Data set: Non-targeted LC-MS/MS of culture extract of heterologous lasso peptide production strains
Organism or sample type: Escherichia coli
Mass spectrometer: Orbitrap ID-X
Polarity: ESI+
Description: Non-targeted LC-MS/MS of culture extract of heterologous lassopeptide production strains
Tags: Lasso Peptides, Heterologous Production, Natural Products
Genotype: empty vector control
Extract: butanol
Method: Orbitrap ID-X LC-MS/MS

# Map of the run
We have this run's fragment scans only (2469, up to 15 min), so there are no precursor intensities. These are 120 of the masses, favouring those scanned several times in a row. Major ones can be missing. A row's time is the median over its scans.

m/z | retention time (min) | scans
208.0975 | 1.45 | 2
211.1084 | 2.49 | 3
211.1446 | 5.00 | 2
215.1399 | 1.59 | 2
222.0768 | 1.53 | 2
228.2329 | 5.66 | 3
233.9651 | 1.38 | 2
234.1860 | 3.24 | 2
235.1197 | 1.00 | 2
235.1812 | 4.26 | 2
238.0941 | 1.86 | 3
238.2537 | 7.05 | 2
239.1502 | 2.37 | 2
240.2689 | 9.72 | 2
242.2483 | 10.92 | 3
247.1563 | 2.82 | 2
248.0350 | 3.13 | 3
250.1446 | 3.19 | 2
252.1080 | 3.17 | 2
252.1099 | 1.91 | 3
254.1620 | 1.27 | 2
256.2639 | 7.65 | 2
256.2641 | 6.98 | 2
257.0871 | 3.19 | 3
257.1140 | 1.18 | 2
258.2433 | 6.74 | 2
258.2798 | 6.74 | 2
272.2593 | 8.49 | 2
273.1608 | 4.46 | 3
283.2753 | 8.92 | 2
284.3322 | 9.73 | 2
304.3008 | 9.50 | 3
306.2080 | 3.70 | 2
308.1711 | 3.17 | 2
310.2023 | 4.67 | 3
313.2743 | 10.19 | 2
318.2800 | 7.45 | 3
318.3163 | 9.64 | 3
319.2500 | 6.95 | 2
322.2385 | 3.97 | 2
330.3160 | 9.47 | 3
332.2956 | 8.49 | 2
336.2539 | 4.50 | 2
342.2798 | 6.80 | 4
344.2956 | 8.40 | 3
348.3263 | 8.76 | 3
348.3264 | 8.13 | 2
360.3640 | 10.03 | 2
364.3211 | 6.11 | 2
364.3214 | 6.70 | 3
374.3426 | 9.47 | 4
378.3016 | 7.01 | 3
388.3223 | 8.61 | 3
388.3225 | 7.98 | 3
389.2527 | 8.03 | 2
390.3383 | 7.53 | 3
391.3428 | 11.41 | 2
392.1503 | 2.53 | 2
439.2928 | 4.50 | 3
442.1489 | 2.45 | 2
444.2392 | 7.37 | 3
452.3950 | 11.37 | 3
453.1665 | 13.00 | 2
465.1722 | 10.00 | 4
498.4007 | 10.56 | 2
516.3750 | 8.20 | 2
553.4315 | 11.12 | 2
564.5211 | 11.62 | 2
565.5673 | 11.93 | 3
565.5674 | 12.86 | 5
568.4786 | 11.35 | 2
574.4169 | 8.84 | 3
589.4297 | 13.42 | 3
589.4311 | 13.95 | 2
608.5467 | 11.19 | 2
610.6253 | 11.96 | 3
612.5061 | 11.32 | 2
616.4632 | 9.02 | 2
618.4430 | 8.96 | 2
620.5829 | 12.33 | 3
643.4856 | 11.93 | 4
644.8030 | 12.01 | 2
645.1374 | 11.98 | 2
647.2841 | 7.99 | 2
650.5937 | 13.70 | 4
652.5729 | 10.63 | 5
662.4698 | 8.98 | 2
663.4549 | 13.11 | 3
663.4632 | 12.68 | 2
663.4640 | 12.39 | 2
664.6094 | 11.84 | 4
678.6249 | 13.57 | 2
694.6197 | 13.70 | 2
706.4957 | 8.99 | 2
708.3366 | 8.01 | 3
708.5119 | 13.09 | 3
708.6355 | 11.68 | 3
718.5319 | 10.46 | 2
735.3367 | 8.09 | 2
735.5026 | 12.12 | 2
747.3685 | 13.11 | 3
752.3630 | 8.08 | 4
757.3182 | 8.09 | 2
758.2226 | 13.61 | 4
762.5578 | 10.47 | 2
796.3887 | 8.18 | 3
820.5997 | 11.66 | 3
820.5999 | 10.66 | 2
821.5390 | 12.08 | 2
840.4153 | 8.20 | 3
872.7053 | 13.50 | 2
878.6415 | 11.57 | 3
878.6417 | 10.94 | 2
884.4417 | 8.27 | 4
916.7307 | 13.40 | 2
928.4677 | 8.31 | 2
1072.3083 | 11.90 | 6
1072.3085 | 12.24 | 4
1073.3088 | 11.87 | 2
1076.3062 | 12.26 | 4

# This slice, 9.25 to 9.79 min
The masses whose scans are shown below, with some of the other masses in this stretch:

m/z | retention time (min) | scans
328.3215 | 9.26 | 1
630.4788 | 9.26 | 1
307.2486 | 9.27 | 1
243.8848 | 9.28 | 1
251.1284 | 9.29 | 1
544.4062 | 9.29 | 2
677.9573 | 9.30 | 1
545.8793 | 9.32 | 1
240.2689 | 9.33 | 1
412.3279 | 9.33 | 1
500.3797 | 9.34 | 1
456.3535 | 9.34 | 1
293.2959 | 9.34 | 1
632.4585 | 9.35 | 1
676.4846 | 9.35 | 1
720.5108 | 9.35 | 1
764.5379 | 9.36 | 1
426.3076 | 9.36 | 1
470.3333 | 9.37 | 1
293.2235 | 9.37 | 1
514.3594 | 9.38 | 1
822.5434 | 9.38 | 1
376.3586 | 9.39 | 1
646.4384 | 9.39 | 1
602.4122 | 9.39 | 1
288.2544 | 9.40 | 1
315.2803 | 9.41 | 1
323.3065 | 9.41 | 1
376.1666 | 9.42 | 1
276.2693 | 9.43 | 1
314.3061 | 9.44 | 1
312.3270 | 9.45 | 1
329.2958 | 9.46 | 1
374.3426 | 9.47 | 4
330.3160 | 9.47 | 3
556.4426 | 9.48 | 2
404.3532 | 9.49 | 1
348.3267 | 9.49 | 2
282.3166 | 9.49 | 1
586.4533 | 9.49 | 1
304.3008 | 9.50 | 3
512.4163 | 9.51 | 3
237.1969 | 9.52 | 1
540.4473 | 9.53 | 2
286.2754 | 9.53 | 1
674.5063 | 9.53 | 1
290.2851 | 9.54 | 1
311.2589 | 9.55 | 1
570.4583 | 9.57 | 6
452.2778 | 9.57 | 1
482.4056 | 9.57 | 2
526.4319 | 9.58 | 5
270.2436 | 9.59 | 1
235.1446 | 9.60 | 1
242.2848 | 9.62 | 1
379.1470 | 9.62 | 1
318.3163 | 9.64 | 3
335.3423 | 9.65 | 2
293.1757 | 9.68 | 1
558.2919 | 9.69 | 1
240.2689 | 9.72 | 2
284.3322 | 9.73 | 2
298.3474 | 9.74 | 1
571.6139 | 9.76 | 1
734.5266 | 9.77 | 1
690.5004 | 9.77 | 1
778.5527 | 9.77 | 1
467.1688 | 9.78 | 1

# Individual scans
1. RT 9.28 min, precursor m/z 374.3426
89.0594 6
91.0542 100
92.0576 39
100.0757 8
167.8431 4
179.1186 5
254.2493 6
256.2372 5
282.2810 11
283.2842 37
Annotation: Ion formula C25H44NO+; adduct and structure open.
Peak assignments: m/z 91.0542 C7H7+; m/z 100.0757 C5H10NO+

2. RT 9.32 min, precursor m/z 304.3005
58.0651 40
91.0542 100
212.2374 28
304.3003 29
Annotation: [M]+ of C21H38N: Benzododecinium, CCCCCCCCCCCC[N+](C)(C)Cc1ccccc1, or an isomer much like it. Class: Benzene and substituted derivatives.
Peak assignments: m/z 58.0651 C3H8N+; m/z 91.0542 C7H7+; m/z 212.2374 C14H30N+ (C7H8 lost); m/z 304.3003 precursor

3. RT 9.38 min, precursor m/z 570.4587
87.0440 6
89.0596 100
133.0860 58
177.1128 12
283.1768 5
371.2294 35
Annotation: C29H64NO9+; most likely C29H60O9 as [M+NH4]+. No structure assigned. Class: Organooxygen compounds.
Ranked candidates for C29H60O9 [M+NH4]+: CCCCCCCCCCCC(C)OCCOCCOCCOCCOCCOCCOCCOCCO (26%); CCCCCCCCCCCCCOCCOCCOCCOCCOCCOCCOCCOCCO (14%); CCCCCCCCCCC(CC)OCCOCCOCCOCCOCCOCCOCCOCCO (in silico) (4%); CCCCCCC(CCCCCC)OCCOCCOCCOCCOCCOCCOCCOCCO (in silico) (3%); other (53%)
Peak assignments: m/z 87.0440 C4H7O2+; m/z 89.0596 C4H9O2+; m/z 133.0860 C6H13O3+; m/z 177.1128 C8H17O4+

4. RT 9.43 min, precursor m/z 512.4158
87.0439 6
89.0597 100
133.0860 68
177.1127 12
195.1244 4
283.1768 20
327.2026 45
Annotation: C26H58NO8+; most likely C26H54O8 as [M+NH4]+. No structure assigned. Class: Organooxygen compounds.
Peak assignments: m/z 87.0439 C4H7O2+; m/z 89.0597 C4H9O2+; m/z 133.0860 C6H13O3+; m/z 177.1127 C8H17O4+

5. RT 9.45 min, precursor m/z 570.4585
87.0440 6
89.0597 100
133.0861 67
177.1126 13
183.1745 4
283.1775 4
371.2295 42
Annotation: C29H64NO9+; most likely C29H60O9 as [M+NH4]+. No structure assigned.
Ranked candidates for C29H60O9 [M+NH4]+: CCCCCCCCCCCC(C)OCCOCCOCCOCCOCCOCCOCCOCCO (26%); CCCCCCCCCCCCCOCCOCCOCCOCCOCCOCCOCCOCCO (14%); CCCCCCCCCCC(CC)OCCOCCOCCOCCOCCOCCOCCOCCO (in silico) (4%); CCCCCCC(CCCCCC)OCCOCCOCCOCCOCCOCCOCCOCCO (in silico) (3%); other (53%)
Peak assignments: m/z 87.0440 C4H7O2+; m/z 89.0597 C4H9O2+; m/z 133.0861 C6H13O3+; m/z 177.1126 C8H17O4+; m/z 183.1745 C12H23O+

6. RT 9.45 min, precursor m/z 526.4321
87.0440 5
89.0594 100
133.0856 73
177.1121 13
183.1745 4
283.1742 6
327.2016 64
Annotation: C27H60NO8+; most likely C27H56O8 as [M+NH4]+. No structure assigned.
Ranked candidates for C27H56O8 [M+NH4]+: CCCCCCCCCCCCCOCCOCCOCCOCCOCCOCCOCCO (19%); CCCCCCCCCCCC(C)OCCOCCOCCOCCOCCOCCOCCO (in silico) (10%); other (71%)
Peak assignments: m/z 87.0440 C4H7O2+; m/z 183.1745 C12H23O+; m/z 283.1742 C12H27O7+; m/z 327.2016 C14H31O8+

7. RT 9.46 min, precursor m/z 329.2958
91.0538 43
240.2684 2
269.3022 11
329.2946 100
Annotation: C22H37N2+; most likely C22H36N2 as [M+H]+. No structure assigned. Class: Benzene and substituted derivatives.
Ranked candidates for C22H36N2 [M+H]+: 1-benzyl-2,3-dihexyl-2H-imidazole, CCCCCCC1N(CCCCCC)C=CN1Cc1ccccc1 (15%); 1-benzyl-3-heptyl-2-pentyl-2H-imidazole, CCCCCCCN1C=CN(Cc2ccccc2)C1CCCCC (5%); 1-benzyl-2-butyl-3-octyl-2H-imidazole, CCCCCCCCN1C=CN(Cc2ccccc2)C1CCCC (5%); 1-benzyl-3-decyl-2-ethyl-2H-imidazole, CCCCCCCCCCN1C=CN(Cc2ccccc2)C1CC (5%); 1-benzyl-3-nonyl-2-propyl-2H-imidazole, CCCCCCCCCN1C=CN(Cc2ccccc2)C1CCC (4%); other (66%)
Peak assignments: m/z 91.0538 C7H7+; m/z 240.2684 C16H34N+ (C6H3N lost); m/z 329.2946 precursor

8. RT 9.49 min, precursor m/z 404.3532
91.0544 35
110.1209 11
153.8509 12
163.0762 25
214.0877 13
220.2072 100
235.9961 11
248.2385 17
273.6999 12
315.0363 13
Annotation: Ion formula probably C26H46NO2+.

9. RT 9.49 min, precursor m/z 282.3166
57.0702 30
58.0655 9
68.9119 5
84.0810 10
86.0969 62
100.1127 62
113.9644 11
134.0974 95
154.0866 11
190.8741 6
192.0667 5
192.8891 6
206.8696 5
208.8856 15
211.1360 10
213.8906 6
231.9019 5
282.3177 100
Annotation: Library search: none. No formula scored well. By mass alone: 86.0969 C5H12N+, 84.0810 C5H10N+, 58.0655 C3H8N+, 57.0702 C4H9+. Often a marker: 86.0969 (leucine or isoleucine immonium); isomers are possible.

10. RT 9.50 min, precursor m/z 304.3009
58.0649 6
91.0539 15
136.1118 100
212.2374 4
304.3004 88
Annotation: Ion formula C21H38N+; adduct and structure open. Class: Benzene and substituted derivatives.
Peak assignments: m/z 58.0649 C3H8N+; m/z 91.0539 C7H7+; m/z 136.1118 C9H14N+; m/z 212.2374 C14H30N+ (C7H8 lost); m/z 304.3004 precursor

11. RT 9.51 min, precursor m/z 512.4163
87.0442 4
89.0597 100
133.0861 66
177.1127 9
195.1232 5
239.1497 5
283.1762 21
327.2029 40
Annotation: C26H58NO8+; most likely C26H54O8 as [M+NH4]+. No structure assigned.
Peak assignments: m/z 87.0442 C4H7O2+; m/z 89.0597 C4H9O2+; m/z 133.0861 C6H13O3+; m/z 177.1127 C8H17O4+; m/z 195.1232 C8H19O5+; m/z 239.1497 C10H23O6+

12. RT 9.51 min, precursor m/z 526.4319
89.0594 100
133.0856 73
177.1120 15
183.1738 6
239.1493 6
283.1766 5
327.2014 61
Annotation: C27H60NO8+; most likely C27H56O8 as [M+NH4]+. No structure assigned. Class: Organooxygen compounds.
Ranked candidates for C27H56O8 [M+NH4]+: CCCCCCCCCCCCCOCCOCCOCCOCCOCCOCCOCCO (19%); CCCCCCCCCCCC(C)OCCOCCOCCOCCOCCOCCOCCO (in silico) (10%); other (71%)
Peak assignments: m/z 183.1738 C12H23O+; m/z 239.1493 C10H23O6+; m/z 327.2014 C14H31O8+

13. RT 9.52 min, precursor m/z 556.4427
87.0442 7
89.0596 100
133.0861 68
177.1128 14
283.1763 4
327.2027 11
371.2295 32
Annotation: [M+NH4]+ of C28H58O9; probably Octaethylene glycol monododecyl ether, CCCCCCCCCCCCOCCOCCOCCOCCOCCOCCOCCOCCO or a near isomer.
Peak assignments: m/z 87.0442 C4H7O2+; m/z 89.0596 C4H9O2+; m/z 133.0861 C6H13O3+; m/z 177.1128 C8H17O4+

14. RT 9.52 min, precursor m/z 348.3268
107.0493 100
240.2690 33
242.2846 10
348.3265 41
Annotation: Ion formula C23H42NO+; adduct and structure open.
Peak assignments: m/z 107.0493 C7H7O+; m/z 240.2690 C16H34N+; m/z 242.2846 C16H36N+; m/z 348.3265 precursor

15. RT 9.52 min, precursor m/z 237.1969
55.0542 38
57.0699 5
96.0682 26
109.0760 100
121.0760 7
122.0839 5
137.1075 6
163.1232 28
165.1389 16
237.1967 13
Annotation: Ion formula probably C14H25N2O+.
Peak assignments: m/z 55.0542 C4H7+; m/z 57.0699 C4H9+; m/z 109.0760 C6H9N2+; m/z 121.0760 C7H9N2+; m/z 137.1075 C8H13N2+; m/z 163.1232 C10H15N2+ (C4H10O lost); m/z 165.1389 C10H17N2+ (C4H8O lost); m/z 237.1967 precursor

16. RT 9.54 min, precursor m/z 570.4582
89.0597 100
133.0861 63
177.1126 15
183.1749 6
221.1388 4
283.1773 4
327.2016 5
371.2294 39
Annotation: C29H64NO9+; most likely C29H60O9 as [M+NH4]+. No structure assigned. Class: Organooxygen compounds.
Ranked candidates for C29H60O9 [M+NH4]+: CCCCCCCCCCCC(C)OCCOCCOCCOCCOCCOCCOCCOCCO (26%); CCCCCCCCCCCCCOCCOCCOCCOCCOCCOCCOCCOCCO (14%); CCCCCCCCCCC(CC)OCCOCCOCCOCCOCCOCCOCCOCCO (in silico) (4%); CCCCCCC(CCCCCC)OCCOCCOCCOCCOCCOCCOCCOCCO (in silico) (3%); other (53%)
Peak assignments: m/z 89.0597 C4H9O2+; m/z 133.0861 C6H13O3+; m/z 177.1126 C8H17O4+; m/z 183.1749 C12H23O+; m/z 221.1388 C10H21O5+; m/z 327.2016 C14H31O8+

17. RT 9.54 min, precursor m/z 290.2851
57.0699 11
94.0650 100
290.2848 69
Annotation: Ion formula C20H36N+; adduct and structure open.
Peak assignments: m/z 57.0699 C4H9+; m/z 94.0650 C6H8N+; m/z 290.2848 precursor

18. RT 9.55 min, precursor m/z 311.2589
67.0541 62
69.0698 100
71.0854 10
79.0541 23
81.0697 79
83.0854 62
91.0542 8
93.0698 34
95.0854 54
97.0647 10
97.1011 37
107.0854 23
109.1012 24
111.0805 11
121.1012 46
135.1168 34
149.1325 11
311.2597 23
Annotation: Ion formula C19H35O3+; adduct and structure open. Class: Glycerolipids.
Peak assignments: m/z 67.0541 C5H7+; m/z 69.0698 C5H9+; m/z 71.0854 C5H11+; m/z 79.0541 C6H7+; m/z 81.0697 C6H9+; m/z 83.0854 C6H11+; m/z 91.0542 C7H7+; m/z 93.0698 C7H9+; m/z 95.0854 C7H11+; m/z 97.0647 C6H9O+; m/z 97.1011 C7H13+; m/z 107.0854 C8H11+; m/z 109.1012 C8H13+; m/z 111.0805 C7H11O+; m/z 121.1012 C9H13+; m/z 135.1168 C10H15+; m/z 149.1325 C11H17+; m/z 311.2597 precursor

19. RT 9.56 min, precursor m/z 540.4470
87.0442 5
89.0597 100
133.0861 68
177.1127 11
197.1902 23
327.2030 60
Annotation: [M+NH4]+ of C28H58O8; a weak lead is CCCCCCCCCCCCCCOCCOCCOCCOCCOCCOCCOCCO or something close to it. Class: Organooxygen compounds.
Peak assignments: m/z 87.0442 C4H7O2+; m/z 197.1902 C13H25O+

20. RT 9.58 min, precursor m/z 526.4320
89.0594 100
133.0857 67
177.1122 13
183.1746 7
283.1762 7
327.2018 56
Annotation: C27H60NO8+; most likely C27H56O8 as [M+NH4]+. No structure assigned. Class: Organooxygen compounds.
Ranked candidates for C27H56O8 [M+NH4]+: CCCCCCCCCCCCCOCCOCCOCCOCCOCCOCCOCCO (19%); CCCCCCCCCCCC(C)OCCOCCOCCOCCOCCOCCOCCO (in silico) (10%); other (71%)
Peak assignments: m/z 183.1746 C12H23O+; m/z 327.2018 C14H31O8+

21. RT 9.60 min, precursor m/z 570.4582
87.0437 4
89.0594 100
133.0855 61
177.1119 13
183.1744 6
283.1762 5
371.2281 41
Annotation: C29H64NO9+; most likely C29H60O9 as [M+NH4]+. No structure assigned. Class: Organooxygen compounds.
Ranked candidates for C29H60O9 [M+NH4]+: CCCCCCCCCCCC(C)OCCOCCOCCOCCOCCOCCOCCOCCO (26%); CCCCCCCCCCCCCOCCOCCOCCOCCOCCOCCOCCOCCO (14%); CCCCCCCCCCC(CC)OCCOCCOCCOCCOCCOCCOCCOCCO (in silico) (4%); CCCCCCC(CCCCCC)OCCOCCOCCOCCOCCOCCOCCOCCO (in silico) (3%); other (53%)
Peak assignments: m/z 87.0437 C4H7O2+; m/z 89.0594 C4H9O2+; m/z 133.0855 C6H13O3+; m/z 177.1119 C8H17O4+; m/z 183.1744 C12H23O+; m/z 371.2281 C16H35O9+

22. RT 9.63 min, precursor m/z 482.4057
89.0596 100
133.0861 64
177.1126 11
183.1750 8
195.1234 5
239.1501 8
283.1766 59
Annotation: C25H56NO7+; most likely C25H52O7 as [M+NH4]+. No structure assigned. Class: Organooxygen compounds.
Ranked candidates for C25H52O7 [M+NH4]+: CCCCCCCCCCCCCOCCOCCOCCOCCOCCOCCO (27%); CCCCCCCCCCCC(C)OCCOCCOCCOCCOCCOCCO (in silico) (8%); other (65%)
Peak assignments: m/z 183.1750 C12H23O+; m/z 195.1234 C8H19O5+

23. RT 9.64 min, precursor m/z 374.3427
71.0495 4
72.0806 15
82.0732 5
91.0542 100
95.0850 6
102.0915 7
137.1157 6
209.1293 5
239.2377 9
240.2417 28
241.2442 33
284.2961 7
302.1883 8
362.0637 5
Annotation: Ion formula probably C25H44NO+.
Peak assignments: m/z 71.0495 C4H7O+; m/z 72.0806 C4H10N+; m/z 91.0542 C7H7+; m/z 95.0850 C7H11+; m/z 102.0915 C5H12NO+; m/z 239.2377 C16H31O+

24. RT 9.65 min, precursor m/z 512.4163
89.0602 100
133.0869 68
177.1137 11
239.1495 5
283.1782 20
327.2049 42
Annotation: [M+NH4]+ of C26H54O8; a weak lead is Dodecylheptaglycol, CCCCCCCCCCCCOCCOCCOCCOCCOCCOCCOCCO or something close to it. This scan alone may not settle the call.
Peak assignments: m/z 89.0602 C4H9O2+; m/z 133.0869 C6H13O3+; m/z 239.1495 C10H23O6+

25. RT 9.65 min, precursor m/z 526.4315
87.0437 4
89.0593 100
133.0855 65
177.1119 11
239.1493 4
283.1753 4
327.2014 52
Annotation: C27H60NO8+; most likely C27H56O8 as [M+NH4]+. No structure assigned. Class: Organooxygen compounds.
Ranked candidates for C27H56O8 [M+NH4]+: CCCCCCCCCCCCCOCCOCCOCCOCCOCCOCCOCCO (19%); CCCCCCCCCCCC(C)OCCOCCOCCOCCOCCOCCOCCO (in silico) (10%); other (71%)
Peak assignments: m/z 87.0437 C4H7O2+; m/z 239.1493 C10H23O6+; m/z 283.1753 C12H27O7+; m/z 327.2014 C14H31O8+

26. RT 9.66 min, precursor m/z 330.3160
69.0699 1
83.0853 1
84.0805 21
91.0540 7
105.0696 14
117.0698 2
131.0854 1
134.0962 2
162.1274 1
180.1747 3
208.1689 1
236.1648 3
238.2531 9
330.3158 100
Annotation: C23H40N+; most likely C23H40N as [M]+. No structure assigned.
Ranked candidates for C23H40N [M]+: 1-benzyl-1-dodecylpyrrolidin-1-ium, CCCCCCCCCCCC[N+]1(Cc2ccccc2)CCCC1 (13%); benzyl-dimethyl-tetradec-1-enylazanium, CCCCCCCCCCCCC=C[N+](C)(C)Cc1ccccc1 (10%); benzyl-dodecyl-methyl-prop-2-enylazanium, C=CC[N+](C)(CCCCCCCCCCCC)Cc1ccccc1 (9%); other (68%)
Peak assignments: m/z 69.0699 C5H9+; m/z 83.0853 C6H11+; m/z 84.0805 C5H10N+; m/z 91.0540 C7H7+; m/z 105.0696 C8H9+; m/z 117.0698 C9H9+; m/z 131.0854 C10H11+; m/z 134.0962 C9H12N+; m/z 162.1274 C11H16N+; m/z 180.1747 C12H22N+; m/z 238.2531 C16H32N+ (C7H8 lost); m/z 330.3158 precursor

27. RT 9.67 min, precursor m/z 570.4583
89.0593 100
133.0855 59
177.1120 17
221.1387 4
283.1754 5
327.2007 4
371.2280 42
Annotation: C29H64NO9+; most likely C29H60O9 as [M+NH4]+. No structure assigned.
Ranked candidates for C29H60O9 [M+NH4]+: CCCCCCCCCCCC(C)OCCOCCOCCOCCOCCOCCOCCOCCO (26%); CCCCCCCCCCCCCOCCOCCOCCOCCOCCOCCOCCOCCO (14%); CCCCCCCCCCC(CC)OCCOCCOCCOCCOCCOCCOCCOCCO (in silico) (4%); CCCCCCC(CCCCCC)OCCOCCOCCOCCOCCOCCOCCOCCO (in silico) (3%); other (53%)
Peak assignments: m/z 89.0593 C4H9O2+; m/z 133.0855 C6H13O3+; m/z 177.1120 C8H17O4+; m/z 221.1387 C10H21O5+; m/z 283.1754 C12H27O7+; m/z 327.2007 C14H31O8+; m/z 371.2280 C16H35O9+

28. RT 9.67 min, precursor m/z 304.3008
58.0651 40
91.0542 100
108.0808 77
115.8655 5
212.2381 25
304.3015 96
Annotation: [M]+ of C21H38N: Benzododecinium, CCCCCCCCCCCC[N+](C)(C)Cc1ccccc1, or an isomer much like it. Class: Benzene and substituted derivatives.
Peak assignments: m/z 58.0651 C3H8N+; m/z 91.0542 C7H7+; m/z 108.0808 C7H10N+; m/z 212.2381 C14H30N+ (C7H8 lost); m/z 304.3015 precursor

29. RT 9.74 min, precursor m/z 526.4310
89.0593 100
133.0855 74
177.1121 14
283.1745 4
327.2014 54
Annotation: C27H60NO8+; most likely C27H56O8 as [M+NH4]+. No structure assigned. Class: Organooxygen compounds.
Ranked candidates for C27H56O8 [M+NH4]+: CCCCCCCCCCCCCOCCOCCOCCOCCOCCOCCOCCO (19%); CCCCCCCCCCCC(C)OCCOCCOCCOCCOCCOCCOCCO (in silico) (10%); other (71%)
Peak assignments: m/z 283.1745 C12H27O7+; m/z 327.2014 C14H31O8+

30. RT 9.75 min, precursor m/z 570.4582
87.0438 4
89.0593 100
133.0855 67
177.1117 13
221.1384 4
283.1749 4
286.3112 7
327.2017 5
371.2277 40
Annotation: C29H64NO9+; most likely C29H60O9 as [M+NH4]+. No structure assigned. Class: Organooxygen compounds.
Ranked candidates for C29H60O9 [M+NH4]+: CCCCCCCCCCCC(C)OCCOCCOCCOCCOCCOCCOCCOCCO (26%); CCCCCCCCCCCCCOCCOCCOCCOCCOCCOCCOCCOCCO (14%); CCCCCCCCCCC(CC)OCCOCCOCCOCCOCCOCCOCCOCCO (in silico) (4%); CCCCCCC(CCCCCC)OCCOCCOCCOCCOCCOCCOCCOCCO (in silico) (3%); other (53%)
Peak assignments: m/z 87.0438 C4H7O2+; m/z 89.0593 C4H9O2+; m/z 133.0855 C6H13O3+; m/z 177.1117 C8H17O4+; m/z 221.1384 C10H21O5+; m/z 283.1749 C12H27O7+; m/z 286.3112 C18H40NO+; m/z 327.2017 C14H31O8+; m/z 371.2277 C16H35O9+

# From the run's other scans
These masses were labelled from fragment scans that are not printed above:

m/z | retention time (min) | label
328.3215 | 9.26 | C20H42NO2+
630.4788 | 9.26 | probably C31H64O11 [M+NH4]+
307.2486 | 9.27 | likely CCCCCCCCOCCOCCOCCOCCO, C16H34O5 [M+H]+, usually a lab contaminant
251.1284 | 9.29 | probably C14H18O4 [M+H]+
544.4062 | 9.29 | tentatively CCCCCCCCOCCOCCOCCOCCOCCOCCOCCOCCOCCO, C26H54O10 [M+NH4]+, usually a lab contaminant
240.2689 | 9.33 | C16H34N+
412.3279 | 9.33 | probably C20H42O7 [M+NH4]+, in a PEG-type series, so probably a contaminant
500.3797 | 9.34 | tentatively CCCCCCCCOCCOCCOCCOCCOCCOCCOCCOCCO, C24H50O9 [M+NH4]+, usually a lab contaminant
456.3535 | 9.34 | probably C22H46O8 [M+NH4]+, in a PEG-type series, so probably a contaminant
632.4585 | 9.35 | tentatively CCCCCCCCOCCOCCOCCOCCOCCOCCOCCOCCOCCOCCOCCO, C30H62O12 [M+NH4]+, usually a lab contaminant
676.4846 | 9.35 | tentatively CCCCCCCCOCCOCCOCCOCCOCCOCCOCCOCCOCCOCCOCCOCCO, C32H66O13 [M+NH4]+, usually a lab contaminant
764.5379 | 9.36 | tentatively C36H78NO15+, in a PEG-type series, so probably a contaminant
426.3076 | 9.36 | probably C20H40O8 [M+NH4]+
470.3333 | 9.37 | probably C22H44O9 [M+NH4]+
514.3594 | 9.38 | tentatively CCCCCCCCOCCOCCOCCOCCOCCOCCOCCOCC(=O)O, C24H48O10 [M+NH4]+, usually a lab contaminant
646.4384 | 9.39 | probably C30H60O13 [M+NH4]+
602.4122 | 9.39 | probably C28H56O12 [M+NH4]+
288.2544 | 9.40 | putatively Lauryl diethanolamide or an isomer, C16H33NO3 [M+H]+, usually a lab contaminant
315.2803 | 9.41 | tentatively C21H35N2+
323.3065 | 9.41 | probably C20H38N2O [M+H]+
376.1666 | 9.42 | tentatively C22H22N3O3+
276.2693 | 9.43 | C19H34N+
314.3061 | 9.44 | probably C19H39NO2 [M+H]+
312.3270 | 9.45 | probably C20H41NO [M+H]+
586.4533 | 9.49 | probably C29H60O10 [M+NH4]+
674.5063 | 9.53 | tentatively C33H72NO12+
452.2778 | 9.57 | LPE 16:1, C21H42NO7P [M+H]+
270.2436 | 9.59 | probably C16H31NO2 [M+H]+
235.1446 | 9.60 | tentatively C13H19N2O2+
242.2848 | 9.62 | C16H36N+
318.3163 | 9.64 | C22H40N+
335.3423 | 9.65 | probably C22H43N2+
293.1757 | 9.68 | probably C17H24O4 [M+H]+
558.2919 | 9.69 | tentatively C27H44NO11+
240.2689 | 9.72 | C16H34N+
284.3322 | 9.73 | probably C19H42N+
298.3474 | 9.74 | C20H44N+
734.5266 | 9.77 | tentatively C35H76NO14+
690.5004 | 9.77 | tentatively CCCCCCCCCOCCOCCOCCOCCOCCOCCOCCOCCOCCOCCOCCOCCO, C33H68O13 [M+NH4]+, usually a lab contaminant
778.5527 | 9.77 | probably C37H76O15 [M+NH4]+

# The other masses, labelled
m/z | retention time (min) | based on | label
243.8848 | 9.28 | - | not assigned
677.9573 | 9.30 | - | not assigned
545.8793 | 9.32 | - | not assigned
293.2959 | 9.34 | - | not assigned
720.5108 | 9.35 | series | probably a PEG-type polymer or detergent, in a series 44.026 Da apart in neutral mass
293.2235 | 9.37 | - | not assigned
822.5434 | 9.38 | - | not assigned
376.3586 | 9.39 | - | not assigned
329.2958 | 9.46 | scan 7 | probably C22H36N2 [M+H]+
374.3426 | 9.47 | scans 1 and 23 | C25H44NO+
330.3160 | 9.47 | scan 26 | probably C23H40N [M]+
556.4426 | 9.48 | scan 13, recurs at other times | likely Octaethylene glycol monododecyl ether or an isomer, C28H58O9 [M+NH4]+, usually a lab contaminant (perhaps background, or a peak's tail)
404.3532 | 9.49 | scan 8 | tentatively C26H46NO2+
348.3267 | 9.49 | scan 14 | C23H42NO+
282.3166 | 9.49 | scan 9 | not assigned
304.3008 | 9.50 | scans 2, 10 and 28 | Benzododecinium or an isomer, C21H38N [M]+, usually a lab contaminant
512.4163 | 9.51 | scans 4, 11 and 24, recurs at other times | tentatively Dodecylheptaglycol or an isomer, C26H54O8 [M+NH4]+, usually a lab contaminant (perhaps background, or a peak's tail)
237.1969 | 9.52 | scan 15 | tentatively C14H25N2O+
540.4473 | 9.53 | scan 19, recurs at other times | tentatively CCCCCCCCCCCCCCOCCOCCOCCOCCOCCOCCOCCO or an isomer, C28H58O8 [M+NH4]+, usually a lab contaminant (perhaps background, or a peak's tail)
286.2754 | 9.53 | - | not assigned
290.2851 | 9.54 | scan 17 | C20H36N+
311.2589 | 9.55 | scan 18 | C19H35O3+
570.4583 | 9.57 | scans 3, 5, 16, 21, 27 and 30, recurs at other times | probably C29H60O9 [M+NH4]+ (perhaps background, or a peak's tail)
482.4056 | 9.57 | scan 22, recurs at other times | probably C25H52O7 [M+NH4]+ (perhaps background, or a peak's tail)
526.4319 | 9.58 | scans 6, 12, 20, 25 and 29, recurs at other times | probably C27H56O8 [M+NH4]+ (perhaps background, or a peak's tail)
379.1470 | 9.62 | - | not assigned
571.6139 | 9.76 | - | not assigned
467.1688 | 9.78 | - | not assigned